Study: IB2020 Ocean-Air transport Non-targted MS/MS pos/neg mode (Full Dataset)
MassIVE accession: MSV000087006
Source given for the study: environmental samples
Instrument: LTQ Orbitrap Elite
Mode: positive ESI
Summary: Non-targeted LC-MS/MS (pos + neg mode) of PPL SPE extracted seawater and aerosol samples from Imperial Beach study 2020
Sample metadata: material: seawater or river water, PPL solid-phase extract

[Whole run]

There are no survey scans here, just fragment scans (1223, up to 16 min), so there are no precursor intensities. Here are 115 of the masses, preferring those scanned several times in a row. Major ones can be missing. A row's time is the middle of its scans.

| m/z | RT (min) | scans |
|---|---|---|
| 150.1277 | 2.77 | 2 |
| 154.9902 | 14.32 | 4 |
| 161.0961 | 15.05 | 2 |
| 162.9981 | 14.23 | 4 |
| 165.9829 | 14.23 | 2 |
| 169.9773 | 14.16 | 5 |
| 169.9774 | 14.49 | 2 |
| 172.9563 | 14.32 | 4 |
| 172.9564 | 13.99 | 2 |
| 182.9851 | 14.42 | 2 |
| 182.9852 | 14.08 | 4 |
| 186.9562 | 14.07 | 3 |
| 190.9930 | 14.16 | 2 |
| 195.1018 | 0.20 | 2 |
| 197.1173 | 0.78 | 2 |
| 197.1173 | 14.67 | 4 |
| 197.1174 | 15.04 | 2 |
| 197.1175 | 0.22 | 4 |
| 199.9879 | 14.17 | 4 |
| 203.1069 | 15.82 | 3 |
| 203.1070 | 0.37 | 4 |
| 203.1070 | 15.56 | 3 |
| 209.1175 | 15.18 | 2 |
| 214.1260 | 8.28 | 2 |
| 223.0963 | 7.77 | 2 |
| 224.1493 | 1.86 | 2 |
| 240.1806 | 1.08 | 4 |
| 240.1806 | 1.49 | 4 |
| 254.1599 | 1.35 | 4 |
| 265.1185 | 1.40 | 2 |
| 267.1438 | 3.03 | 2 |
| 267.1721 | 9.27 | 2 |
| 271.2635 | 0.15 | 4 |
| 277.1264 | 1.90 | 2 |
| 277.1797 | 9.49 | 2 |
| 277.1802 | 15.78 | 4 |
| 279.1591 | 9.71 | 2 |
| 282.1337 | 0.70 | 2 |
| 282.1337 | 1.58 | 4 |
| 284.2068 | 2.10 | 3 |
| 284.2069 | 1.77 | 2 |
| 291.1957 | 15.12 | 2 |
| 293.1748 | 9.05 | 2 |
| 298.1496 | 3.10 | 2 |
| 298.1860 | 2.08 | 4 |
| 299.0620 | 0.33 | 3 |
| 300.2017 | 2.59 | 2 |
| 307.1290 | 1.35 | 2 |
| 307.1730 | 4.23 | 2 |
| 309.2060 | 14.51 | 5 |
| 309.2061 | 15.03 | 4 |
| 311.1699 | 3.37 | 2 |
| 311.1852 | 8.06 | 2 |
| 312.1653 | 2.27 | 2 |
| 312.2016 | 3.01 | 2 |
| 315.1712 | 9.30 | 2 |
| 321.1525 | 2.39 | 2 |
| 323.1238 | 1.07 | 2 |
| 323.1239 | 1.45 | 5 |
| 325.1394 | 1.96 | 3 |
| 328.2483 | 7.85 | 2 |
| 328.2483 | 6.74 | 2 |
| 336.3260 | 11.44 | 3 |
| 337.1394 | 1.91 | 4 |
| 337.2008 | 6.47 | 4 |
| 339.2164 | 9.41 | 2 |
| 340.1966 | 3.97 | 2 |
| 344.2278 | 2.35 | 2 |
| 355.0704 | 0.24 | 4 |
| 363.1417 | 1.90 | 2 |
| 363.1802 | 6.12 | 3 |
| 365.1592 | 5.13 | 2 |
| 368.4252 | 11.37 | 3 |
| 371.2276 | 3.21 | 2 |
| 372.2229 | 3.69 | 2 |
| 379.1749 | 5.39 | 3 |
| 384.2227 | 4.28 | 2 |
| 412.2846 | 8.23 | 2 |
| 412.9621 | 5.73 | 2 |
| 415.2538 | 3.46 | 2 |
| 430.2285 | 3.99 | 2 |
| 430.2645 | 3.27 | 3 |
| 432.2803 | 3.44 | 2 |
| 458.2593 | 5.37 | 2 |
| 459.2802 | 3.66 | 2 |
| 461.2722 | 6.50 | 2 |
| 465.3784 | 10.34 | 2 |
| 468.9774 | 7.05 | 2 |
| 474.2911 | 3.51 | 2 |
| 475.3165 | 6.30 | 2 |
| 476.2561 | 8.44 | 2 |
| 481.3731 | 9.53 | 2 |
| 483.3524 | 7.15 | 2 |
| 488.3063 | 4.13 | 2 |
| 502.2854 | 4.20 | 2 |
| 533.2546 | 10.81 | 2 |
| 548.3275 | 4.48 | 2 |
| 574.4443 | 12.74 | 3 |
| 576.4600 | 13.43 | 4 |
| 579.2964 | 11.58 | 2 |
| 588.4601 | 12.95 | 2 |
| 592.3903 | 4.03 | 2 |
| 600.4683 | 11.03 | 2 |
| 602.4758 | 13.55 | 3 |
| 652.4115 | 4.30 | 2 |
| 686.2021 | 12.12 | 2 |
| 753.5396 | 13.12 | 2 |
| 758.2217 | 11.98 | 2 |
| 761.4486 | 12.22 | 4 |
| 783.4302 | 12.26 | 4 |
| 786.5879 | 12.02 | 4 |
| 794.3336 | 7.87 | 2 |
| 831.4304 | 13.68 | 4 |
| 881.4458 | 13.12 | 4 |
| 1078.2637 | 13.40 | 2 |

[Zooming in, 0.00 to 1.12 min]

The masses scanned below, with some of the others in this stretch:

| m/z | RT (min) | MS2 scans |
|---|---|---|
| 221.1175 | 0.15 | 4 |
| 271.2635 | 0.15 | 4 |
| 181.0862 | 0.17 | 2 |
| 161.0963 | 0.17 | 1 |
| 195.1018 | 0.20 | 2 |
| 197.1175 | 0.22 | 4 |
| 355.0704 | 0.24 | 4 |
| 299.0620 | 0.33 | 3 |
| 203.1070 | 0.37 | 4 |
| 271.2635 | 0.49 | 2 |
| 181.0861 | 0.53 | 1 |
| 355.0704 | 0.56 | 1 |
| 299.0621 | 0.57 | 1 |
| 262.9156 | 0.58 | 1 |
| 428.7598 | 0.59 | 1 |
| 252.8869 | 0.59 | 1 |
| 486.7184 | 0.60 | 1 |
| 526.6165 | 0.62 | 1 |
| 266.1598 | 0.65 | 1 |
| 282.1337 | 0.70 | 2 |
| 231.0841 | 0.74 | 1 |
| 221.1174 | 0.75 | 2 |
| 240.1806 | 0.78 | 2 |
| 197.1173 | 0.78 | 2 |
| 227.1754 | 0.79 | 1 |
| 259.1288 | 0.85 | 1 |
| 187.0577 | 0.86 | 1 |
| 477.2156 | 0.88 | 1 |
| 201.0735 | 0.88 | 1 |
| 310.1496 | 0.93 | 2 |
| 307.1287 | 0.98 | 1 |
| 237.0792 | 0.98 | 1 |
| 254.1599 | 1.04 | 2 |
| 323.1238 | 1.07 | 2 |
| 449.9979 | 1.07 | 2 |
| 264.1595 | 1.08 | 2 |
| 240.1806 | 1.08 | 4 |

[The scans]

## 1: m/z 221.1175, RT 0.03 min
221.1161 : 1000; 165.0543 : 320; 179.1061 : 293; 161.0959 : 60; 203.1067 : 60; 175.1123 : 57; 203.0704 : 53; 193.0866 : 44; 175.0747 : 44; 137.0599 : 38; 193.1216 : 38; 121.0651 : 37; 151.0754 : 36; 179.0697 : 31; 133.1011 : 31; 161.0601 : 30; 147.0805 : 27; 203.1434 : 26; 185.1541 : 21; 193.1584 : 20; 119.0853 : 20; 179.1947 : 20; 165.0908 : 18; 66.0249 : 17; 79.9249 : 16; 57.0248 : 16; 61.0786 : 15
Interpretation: Ion C13H17O3+, likely [M+H]+ of C13H16O3; structure open. Estimated probability 0.78.
Fragment ions:
  119.0853 C9H11+ loss of C4H6O3
  121.0651 C8H9O+ loss of C5H8O2
  133.1011 C10H13+ loss of C3H4O3
  137.0599 C8H9O2+ loss of C5H8O
  147.0805 C10H11O+ loss of C3H6O2
  151.0754 C9H11O2+ loss of C4H6O
  161.0601 C10H9O2+ loss of C3H8O
  161.0959 C11H13O+ loss of C2H4O2
  165.0543 C9H9O3+ loss of C4H8
  165.0908 C10H13O2+ loss of C3H4O
  175.0747 C11H11O2+ loss of C2H6O
  179.0697 C10H11O3+ loss of C3H6
  179.1061 C11H15O2+ loss of C2H2O
  193.1216 C12H17O2+ loss of CO
  203.1067 C13H15O2+ loss of H2O
  221.1161 C13H17O3+ precursor

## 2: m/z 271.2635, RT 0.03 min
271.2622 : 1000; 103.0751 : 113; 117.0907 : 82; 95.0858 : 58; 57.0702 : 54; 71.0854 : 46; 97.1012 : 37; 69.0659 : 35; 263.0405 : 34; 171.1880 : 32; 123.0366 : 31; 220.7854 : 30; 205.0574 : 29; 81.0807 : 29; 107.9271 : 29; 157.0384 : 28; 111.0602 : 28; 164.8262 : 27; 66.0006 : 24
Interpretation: Best ion formula, uncertain: C17H35O2+. Estimated probability 0.64.
Fragment ions:
  57.0702 C4H9+
  71.0854 C5H11+
  95.0858 C7H11+
  97.1012 C7H13+ loss of C10H22O2
  103.0751 C5H11O2+ loss of C12H24
  117.0907 C6H13O2+ loss of C11H22
  271.2622 C17H35O2+ precursor

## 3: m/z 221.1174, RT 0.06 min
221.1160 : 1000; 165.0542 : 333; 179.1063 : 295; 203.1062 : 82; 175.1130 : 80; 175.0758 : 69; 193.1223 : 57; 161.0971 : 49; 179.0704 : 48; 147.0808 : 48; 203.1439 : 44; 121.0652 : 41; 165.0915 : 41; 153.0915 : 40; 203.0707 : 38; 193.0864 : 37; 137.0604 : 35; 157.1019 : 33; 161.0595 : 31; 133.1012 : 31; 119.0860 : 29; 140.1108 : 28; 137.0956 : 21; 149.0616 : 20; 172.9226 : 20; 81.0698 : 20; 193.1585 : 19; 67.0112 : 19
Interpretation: Ion C13H17O3+, likely [M+H]+ of C13H16O3; structure open. A better scan would help confirm this. Estimated probability 0.71.
Fragment ions:
  81.0698 C6H9+ loss of C7H8O3
  119.0860 C9H11+ loss of C4H6O3
  121.0652 C8H9O+ loss of C5H8O2
  133.1012 C10H13+ loss of C3H4O3
  137.0956 C9H13O+ loss of C4H4O2
  147.0808 C10H11O+ loss of C3H6O2
  161.0595 C10H9O2+ loss of C3H8O
  165.0542 C9H9O3+ loss of C4H8
  179.0704 C10H11O3+ loss of C3H6
  179.1063 C11H15O2+ loss of C2H2O
  193.1223 C12H17O2+ loss of CO
  203.1062 C13H15O2+ loss of H2O
  221.1160 C13H17O3+ precursor

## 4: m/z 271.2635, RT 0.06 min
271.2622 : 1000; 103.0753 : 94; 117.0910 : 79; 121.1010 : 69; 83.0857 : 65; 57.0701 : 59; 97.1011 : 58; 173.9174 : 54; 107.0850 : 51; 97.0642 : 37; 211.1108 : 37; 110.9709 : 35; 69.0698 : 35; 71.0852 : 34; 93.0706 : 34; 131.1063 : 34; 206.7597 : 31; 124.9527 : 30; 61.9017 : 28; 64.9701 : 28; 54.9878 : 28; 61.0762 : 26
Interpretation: Ion C17H35O2+, likely [M+H]+ of C17H34O2; structure open. Estimated probability 0.87. Likely class: Fatty Acyls.
Chance of each structure for C17H34O2 [M+H]+:
  Methyl hexadecanoate, CCCCCCCCCCCCCCCC(=O)OC (0.22)
  something else (0.78)
Fragment ions:
  57.0701 C4H9+
  69.0698 C5H9+
  71.0852 C5H11+
  83.0857 C6H11+ loss of C11H24O2
  97.0642 C6H9O+
  97.1011 C7H13+ loss of C10H22O2
  103.0753 C5H11O2+ loss of C12H24
  107.0850 C8H11+
  117.0910 C6H13O2+ loss of C11H22
  121.1010 C9H13+
  131.1063 C7H15O2+ loss of C10H20
  271.2622 C17H35O2+ precursor

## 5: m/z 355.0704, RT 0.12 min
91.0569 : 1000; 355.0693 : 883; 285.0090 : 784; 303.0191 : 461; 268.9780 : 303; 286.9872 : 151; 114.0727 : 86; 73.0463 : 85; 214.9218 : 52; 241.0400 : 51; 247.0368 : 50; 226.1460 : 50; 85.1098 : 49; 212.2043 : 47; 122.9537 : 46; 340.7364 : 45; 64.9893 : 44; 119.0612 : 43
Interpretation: Reads as siloxane background ion. A better scan would help confirm this. Estimated probability 0.93.

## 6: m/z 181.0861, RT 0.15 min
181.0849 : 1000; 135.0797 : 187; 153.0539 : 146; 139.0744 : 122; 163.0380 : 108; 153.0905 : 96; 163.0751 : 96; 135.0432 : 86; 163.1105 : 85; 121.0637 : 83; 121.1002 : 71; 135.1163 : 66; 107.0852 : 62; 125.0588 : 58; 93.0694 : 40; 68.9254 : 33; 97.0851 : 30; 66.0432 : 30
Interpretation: Ion C10H13O3+, likely [M+H]+ of C10H12O3; structure open. Estimated probability 0.84.
Fragment ions:
  93.0694 C7H9+ loss of C3H4O3
  107.0852 C8H11+ loss of C2H2O3
  121.0637 C8H9O+ loss of C2H4O2
  125.0588 C7H9O2+ loss of C3H4O
  135.0432 C8H7O2+ loss of C2H6O
  135.0797 C9H11O+ loss of CH2O2
  139.0744 C8H11O2+ loss of C2H2O
  153.0539 C8H9O3+ loss of C2H4
  153.0905 C9H13O2+ loss of CO
  163.0751 C10H11O2+ loss of H2O
  181.0849 C10H13O3+ precursor

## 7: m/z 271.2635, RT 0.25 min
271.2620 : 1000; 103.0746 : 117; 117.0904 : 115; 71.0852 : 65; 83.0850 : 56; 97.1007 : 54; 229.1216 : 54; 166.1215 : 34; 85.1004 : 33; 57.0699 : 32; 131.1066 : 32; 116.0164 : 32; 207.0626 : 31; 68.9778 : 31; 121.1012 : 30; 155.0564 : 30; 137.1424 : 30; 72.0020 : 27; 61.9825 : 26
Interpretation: Ion C17H35O2+, likely [M+H]+ of C17H34O2; structure open. Estimated probability 0.88.
Chance of each structure for C17H34O2 [M+H]+:
  Methyl hexadecanoate, CCCCCCCCCCCCCCCC(=O)OC (0.07)
  Ethyl pentadecanoate, CCCCCCCCCCCCCCC(=O)OCC (0.05)
  something else (0.88)
Fragment ions:
  57.0699 C4H9+
  71.0852 C5H11+
  83.0850 C6H11+ loss of C11H24O2
  85.1004 C6H13+ loss of C11H22O2
  97.1007 C7H13+ loss of C10H22O2
  103.0746 C5H11O2+ loss of C12H24
  117.0904 C6H13O2+ loss of C11H22
  121.1012 C9H13+
  131.1066 C7H15O2+ loss of C10H20
  271.2620 C17H35O2+ precursor

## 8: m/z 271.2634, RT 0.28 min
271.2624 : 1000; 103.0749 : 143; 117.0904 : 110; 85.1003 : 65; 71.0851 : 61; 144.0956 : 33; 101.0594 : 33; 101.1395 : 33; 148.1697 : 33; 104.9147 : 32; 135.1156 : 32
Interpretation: Ion C17H35O2+, likely [M+H]+ of C17H34O2; structure open. Estimated probability 0.81.
Chance of each structure for C17H34O2 [M+H]+:
  Ethyl pentadecanoate, CCCCCCCCCCCCCCC(=O)OCC (0.20)
  Methyl hexadecanoate, CCCCCCCCCCCCCCCC(=O)OC (0.04)
  something else (0.76)
Fragment ions:
  71.0851 C5H11+
  85.1003 C6H13+ loss of C11H22O2
  101.0594 C5H9O2+ loss of C12H26
  103.0749 C5H11O2+ loss of C12H24
  117.0904 C6H13O2+ loss of C11H22
  135.1156 C10H15+
  271.2624 C17H35O2+ precursor

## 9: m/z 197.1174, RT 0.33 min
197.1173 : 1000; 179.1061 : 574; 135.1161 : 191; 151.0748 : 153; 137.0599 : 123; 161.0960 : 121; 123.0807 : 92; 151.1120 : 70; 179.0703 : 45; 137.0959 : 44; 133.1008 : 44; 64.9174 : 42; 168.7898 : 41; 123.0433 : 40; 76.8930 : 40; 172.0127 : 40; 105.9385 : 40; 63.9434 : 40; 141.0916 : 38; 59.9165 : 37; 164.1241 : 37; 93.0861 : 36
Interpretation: [M+H]+ of C11H16O3; probably Loliolide, CC1(C)CC(O)CC2(C)OC(=O)C=C12 or a near isomer. Estimated probability 0.79.
Chance of each structure for C11H16O3 [M+H]+:
  Loliolide, CC1(C)CC(O)CC2(C)OC(=O)C=C12 (0.44)
  something else (0.56)
Fragment ions:
  123.0433 C7H7O2+ loss of C4H10O
  123.0807 C8H11O+ loss of C3H6O2
  133.1008 C10H13+ loss of CH2O2 + H2O
  135.1161 C10H15+ loss of CH2O3
  137.0599 C8H9O2+ loss of C3H8O
  137.0959 C9H13O+ loss of C2H4O2
  151.0748 C9H11O2+ loss of C2H6O
  151.1120 C10H15O+ loss of CH2O2
  161.0960 C11H13O+ loss of 2 H2O
  179.1061 C11H15O2+ loss of H2O
  197.1173 C11H17O3+ precursor

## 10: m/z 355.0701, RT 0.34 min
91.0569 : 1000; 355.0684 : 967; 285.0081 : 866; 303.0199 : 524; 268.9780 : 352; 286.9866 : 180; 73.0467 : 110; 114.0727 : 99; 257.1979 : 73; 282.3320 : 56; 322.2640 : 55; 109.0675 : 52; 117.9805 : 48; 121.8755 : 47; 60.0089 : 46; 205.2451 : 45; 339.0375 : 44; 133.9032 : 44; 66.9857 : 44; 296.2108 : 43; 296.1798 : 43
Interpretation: Reads as siloxane background ion. Estimated probability 0.95.

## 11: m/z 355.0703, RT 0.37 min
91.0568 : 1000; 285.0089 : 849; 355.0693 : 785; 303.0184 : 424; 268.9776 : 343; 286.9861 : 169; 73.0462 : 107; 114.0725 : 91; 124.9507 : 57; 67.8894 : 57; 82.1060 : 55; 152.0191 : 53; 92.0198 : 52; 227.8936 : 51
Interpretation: Reads as siloxane background ion. A better scan would help confirm this. Estimated probability 0.93.

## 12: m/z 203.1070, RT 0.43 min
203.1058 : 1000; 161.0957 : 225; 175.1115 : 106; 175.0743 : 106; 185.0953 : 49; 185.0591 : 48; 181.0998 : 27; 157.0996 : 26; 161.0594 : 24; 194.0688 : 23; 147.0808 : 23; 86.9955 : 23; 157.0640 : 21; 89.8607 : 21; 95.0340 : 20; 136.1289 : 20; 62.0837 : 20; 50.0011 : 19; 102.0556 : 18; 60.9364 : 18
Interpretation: Ion C13H15O2+, likely [M+H]+ of C13H14O2; structure open. A better scan would help confirm this. Estimated probability 0.86.
Chance of each structure for C13H14O2 [M+H]+:
  octadecanoyl-[ACP], C=C(C)C1Cc2cc(C(C)=O)ccc2O1 (0.24)
  CC(C)=C1C2C=CC1C1C(O)=CC(=O)C21 (0.04)
  CC(=O)c1ccc2c(c1)C=CC(C)(C)O2 (0.03)
  something else (0.69)
Fragment ions:
  147.0808 C10H11O+ loss of C3H4O
  157.0640 C11H9O+ loss of C2H6O
  161.0594 C10H9O2+ loss of C3H6
  161.0957 C11H13O+ loss of C2H2O
  175.0743 C11H11O2+ loss of C2H4
  175.1115 C12H15O+ loss of CO
  185.0953 C13H13O+ loss of H2O
  203.1058 C13H15O2+ precursor

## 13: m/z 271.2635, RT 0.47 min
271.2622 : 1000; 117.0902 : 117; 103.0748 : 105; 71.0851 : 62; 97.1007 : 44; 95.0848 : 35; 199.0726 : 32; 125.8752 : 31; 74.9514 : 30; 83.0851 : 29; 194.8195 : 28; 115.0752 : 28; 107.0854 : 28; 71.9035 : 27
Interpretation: Ion C17H35O2+, likely [M+H]+ of C17H34O2; structure open. Estimated probability 0.88.
Chance of each structure for C17H34O2 [M+H]+:
  Methyl hexadecanoate, CCCCCCCCCCCCCCCC(=O)OC (0.15)
  something else (0.85)
Fragment ions:
  71.0851 C5H11+
  83.0851 C6H11+ loss of C11H24O2
  95.0848 C7H11+
  97.1007 C7H13+ loss of C10H22O2
  103.0748 C5H11O2+ loss of C12H24
  107.0854 C8H11+
  115.0752 C6H11O2+ loss of C11H24
  117.0902 C6H13O2+ loss of C11H22
  271.2622 C17H35O2+ precursor

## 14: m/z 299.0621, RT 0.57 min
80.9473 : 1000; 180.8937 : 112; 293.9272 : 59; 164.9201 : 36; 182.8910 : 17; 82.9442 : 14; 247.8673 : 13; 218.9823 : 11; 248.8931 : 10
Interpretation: Reads as inorganic or metal-containing ion. Estimated probability 0.80.

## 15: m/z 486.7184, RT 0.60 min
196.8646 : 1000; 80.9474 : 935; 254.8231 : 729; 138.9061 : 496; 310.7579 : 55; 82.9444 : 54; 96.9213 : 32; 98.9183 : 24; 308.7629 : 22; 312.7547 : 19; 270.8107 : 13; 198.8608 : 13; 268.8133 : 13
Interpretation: Reads as inorganic or metal-containing ion. Estimated probability 0.80.

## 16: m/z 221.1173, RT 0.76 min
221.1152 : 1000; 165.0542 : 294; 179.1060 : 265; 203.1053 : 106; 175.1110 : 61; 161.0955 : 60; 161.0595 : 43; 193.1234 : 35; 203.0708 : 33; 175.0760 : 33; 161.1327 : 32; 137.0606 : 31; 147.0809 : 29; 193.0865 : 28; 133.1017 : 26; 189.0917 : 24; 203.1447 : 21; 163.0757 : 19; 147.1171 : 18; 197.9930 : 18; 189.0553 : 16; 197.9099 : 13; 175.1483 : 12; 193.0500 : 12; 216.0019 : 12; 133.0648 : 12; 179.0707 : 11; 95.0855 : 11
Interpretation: Ion formula C13H17O3+; adduct and structure open. A better scan would help confirm this. Estimated probability 0.98.
Fragment ions:
  133.0648 C9H9O+ loss of C4H8O2
  133.1017 C10H13+ loss of C3H4O3
  147.0809 C10H11O+ loss of C3H6O2
  147.1171 C11H15+ loss of C2H2O3
  161.0595 C10H9O2+ loss of C3H8O
  161.0955 C11H13O+ loss of C2H4O2
  163.0757 C10H11O2+ loss of C3H6O
  165.0542 C9H9O3+ loss of C4H8
  175.1110 C12H15O+ loss of CH2O2
  179.1060 C11H15O2+ loss of C2H2O
  203.1053 C13H15O2+ loss of H2O
  221.1152 C13H17O3+ precursor

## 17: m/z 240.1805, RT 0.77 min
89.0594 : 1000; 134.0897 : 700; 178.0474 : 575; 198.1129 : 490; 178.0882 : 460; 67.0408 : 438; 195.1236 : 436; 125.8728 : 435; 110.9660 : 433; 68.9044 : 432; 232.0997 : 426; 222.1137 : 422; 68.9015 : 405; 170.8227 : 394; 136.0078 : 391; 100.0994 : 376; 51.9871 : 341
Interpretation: Ion formula C10H26NO5+; adduct and structure open. A better scan would help confirm this.

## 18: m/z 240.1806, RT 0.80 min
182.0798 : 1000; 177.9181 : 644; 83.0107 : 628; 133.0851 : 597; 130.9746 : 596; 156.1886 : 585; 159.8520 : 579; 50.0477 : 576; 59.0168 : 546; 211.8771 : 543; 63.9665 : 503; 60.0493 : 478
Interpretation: Ion formula C10H26NO5+; adduct and structure open. A better scan would help confirm this.

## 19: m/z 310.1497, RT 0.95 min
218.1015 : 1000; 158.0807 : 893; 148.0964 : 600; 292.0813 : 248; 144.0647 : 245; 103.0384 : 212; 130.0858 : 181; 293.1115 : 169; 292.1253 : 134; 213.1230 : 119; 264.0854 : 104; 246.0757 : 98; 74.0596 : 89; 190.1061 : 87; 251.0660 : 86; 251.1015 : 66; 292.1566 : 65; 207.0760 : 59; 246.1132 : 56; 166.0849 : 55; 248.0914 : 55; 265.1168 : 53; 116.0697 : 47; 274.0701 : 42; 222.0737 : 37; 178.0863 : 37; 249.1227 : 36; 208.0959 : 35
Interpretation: Ion C12H24NO8+, likely [M+H]+ of C12H23NO8; structure open. Estimated probability 0.87.
Chance of each structure for C12H23NO8 [M+H]+:
  COC1OC(CC2(CO)NCC(O)C2O)C(O)C(O)C1O (0.07)
  COC1OC(CN2CC(O)C(O)C2CO)C(O)C(O)C1O (0.05)
  something else (0.88)
Fragment ions:
  74.0596 C3H8NO+
  103.0384 C4H7O3+
  116.0697 C5H10NO2+ loss of C7H14O6
  130.0858 C6H12NO2+ loss of C6H12O6
  144.0647 C6H10NO3+ loss of C6H14O5
  148.0964 C6H14NO3+ loss of C6H10O5
  158.0807 C7H12NO3+ loss of C5H12O5
  166.0849 C9H12NO2+
  190.1061 C8H16NO4+ loss of C4H8O4
  218.1015 C9H16NO5+ loss of C3H8O3

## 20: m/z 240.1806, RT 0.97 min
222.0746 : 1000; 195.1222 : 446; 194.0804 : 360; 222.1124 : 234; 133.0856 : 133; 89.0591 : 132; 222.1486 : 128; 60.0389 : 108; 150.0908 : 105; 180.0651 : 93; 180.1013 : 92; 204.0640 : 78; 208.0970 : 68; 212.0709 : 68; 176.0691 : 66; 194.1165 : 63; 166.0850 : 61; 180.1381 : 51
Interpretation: Ion formula C10H26NO5+; adduct and structure open. A better scan would help confirm this.

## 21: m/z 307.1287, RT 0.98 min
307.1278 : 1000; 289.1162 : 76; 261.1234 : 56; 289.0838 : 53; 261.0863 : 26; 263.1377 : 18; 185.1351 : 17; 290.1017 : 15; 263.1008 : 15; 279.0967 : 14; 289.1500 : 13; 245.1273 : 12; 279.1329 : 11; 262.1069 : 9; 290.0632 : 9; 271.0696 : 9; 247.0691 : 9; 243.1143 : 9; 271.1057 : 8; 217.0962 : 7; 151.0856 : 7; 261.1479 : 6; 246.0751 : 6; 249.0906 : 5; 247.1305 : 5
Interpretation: Ion formula C15H19N2O5+; adduct and structure open.

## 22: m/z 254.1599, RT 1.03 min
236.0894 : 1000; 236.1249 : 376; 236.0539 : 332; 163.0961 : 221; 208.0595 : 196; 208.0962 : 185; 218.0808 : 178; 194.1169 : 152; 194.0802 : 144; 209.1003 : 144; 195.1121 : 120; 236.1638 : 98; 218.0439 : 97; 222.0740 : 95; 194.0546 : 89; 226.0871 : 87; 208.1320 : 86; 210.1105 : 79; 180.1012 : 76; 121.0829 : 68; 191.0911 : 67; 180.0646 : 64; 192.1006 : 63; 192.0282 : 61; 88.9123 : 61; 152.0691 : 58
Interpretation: Mass differences fit C2H7N to 209.1003, C3H9NO2 to 163.0961. Low-mass fragments fit 163.0961 C7H15O4+.

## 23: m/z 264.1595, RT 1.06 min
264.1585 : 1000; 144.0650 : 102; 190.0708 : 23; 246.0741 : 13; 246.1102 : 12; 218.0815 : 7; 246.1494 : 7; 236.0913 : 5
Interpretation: Ion formula C15H22NO3+; adduct and structure open. A better scan would help confirm this. Estimated probability 0.93.
Fragment ions:
  144.0650 C6H10NO3+ loss of C9H12
  264.1585 C15H22NO3+ precursor

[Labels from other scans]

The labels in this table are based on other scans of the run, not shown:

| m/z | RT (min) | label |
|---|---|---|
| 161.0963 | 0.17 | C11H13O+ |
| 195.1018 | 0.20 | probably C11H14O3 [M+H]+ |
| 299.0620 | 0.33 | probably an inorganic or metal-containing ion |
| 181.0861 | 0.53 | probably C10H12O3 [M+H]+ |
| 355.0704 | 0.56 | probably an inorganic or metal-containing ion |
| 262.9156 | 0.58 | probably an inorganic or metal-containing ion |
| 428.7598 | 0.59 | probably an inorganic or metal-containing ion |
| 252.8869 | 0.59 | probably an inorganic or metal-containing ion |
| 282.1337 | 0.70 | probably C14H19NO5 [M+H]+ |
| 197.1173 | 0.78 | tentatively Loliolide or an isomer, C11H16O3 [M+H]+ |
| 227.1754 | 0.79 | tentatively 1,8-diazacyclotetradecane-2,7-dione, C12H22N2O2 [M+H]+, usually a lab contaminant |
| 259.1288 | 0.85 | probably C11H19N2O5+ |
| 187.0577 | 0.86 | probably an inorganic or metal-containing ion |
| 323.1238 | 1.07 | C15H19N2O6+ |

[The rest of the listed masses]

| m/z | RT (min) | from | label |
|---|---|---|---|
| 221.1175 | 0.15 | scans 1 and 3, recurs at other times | probably C13H16O3 [M+H]+ (perhaps background, or a peak's tail) |
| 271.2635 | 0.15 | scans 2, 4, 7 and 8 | probably C17H34O2 [M+H]+ |
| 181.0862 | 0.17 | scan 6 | probably C10H12O3 [M+H]+ |
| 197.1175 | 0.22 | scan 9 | likely Loliolide or an isomer, C11H16O3 [M+H]+ |
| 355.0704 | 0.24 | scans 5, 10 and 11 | probably a siloxane background ion |
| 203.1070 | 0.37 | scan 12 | probably C13H14O2 [M+H]+ |
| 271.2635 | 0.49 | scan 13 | probably C17H34O2 [M+H]+ |
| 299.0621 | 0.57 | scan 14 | probably an inorganic or metal-containing ion |
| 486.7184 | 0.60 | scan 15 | probably an inorganic or metal-containing ion |
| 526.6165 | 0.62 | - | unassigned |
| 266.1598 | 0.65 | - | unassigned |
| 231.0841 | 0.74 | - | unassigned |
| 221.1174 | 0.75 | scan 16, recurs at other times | probably C13H17O3+ (perhaps background, or a peak's tail) |
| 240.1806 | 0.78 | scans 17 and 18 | probably C10H26NO5+ |
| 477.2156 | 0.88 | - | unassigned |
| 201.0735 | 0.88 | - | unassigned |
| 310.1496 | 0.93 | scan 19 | probably C12H23NO8 [M+H]+ |
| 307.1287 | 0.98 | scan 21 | probably C15H19N2O5+ |
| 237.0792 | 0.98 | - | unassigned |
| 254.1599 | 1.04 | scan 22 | unassigned |
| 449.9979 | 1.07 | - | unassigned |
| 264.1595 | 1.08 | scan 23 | probably C15H22NO3+ |
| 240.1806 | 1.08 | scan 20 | probably C10H26NO5+ |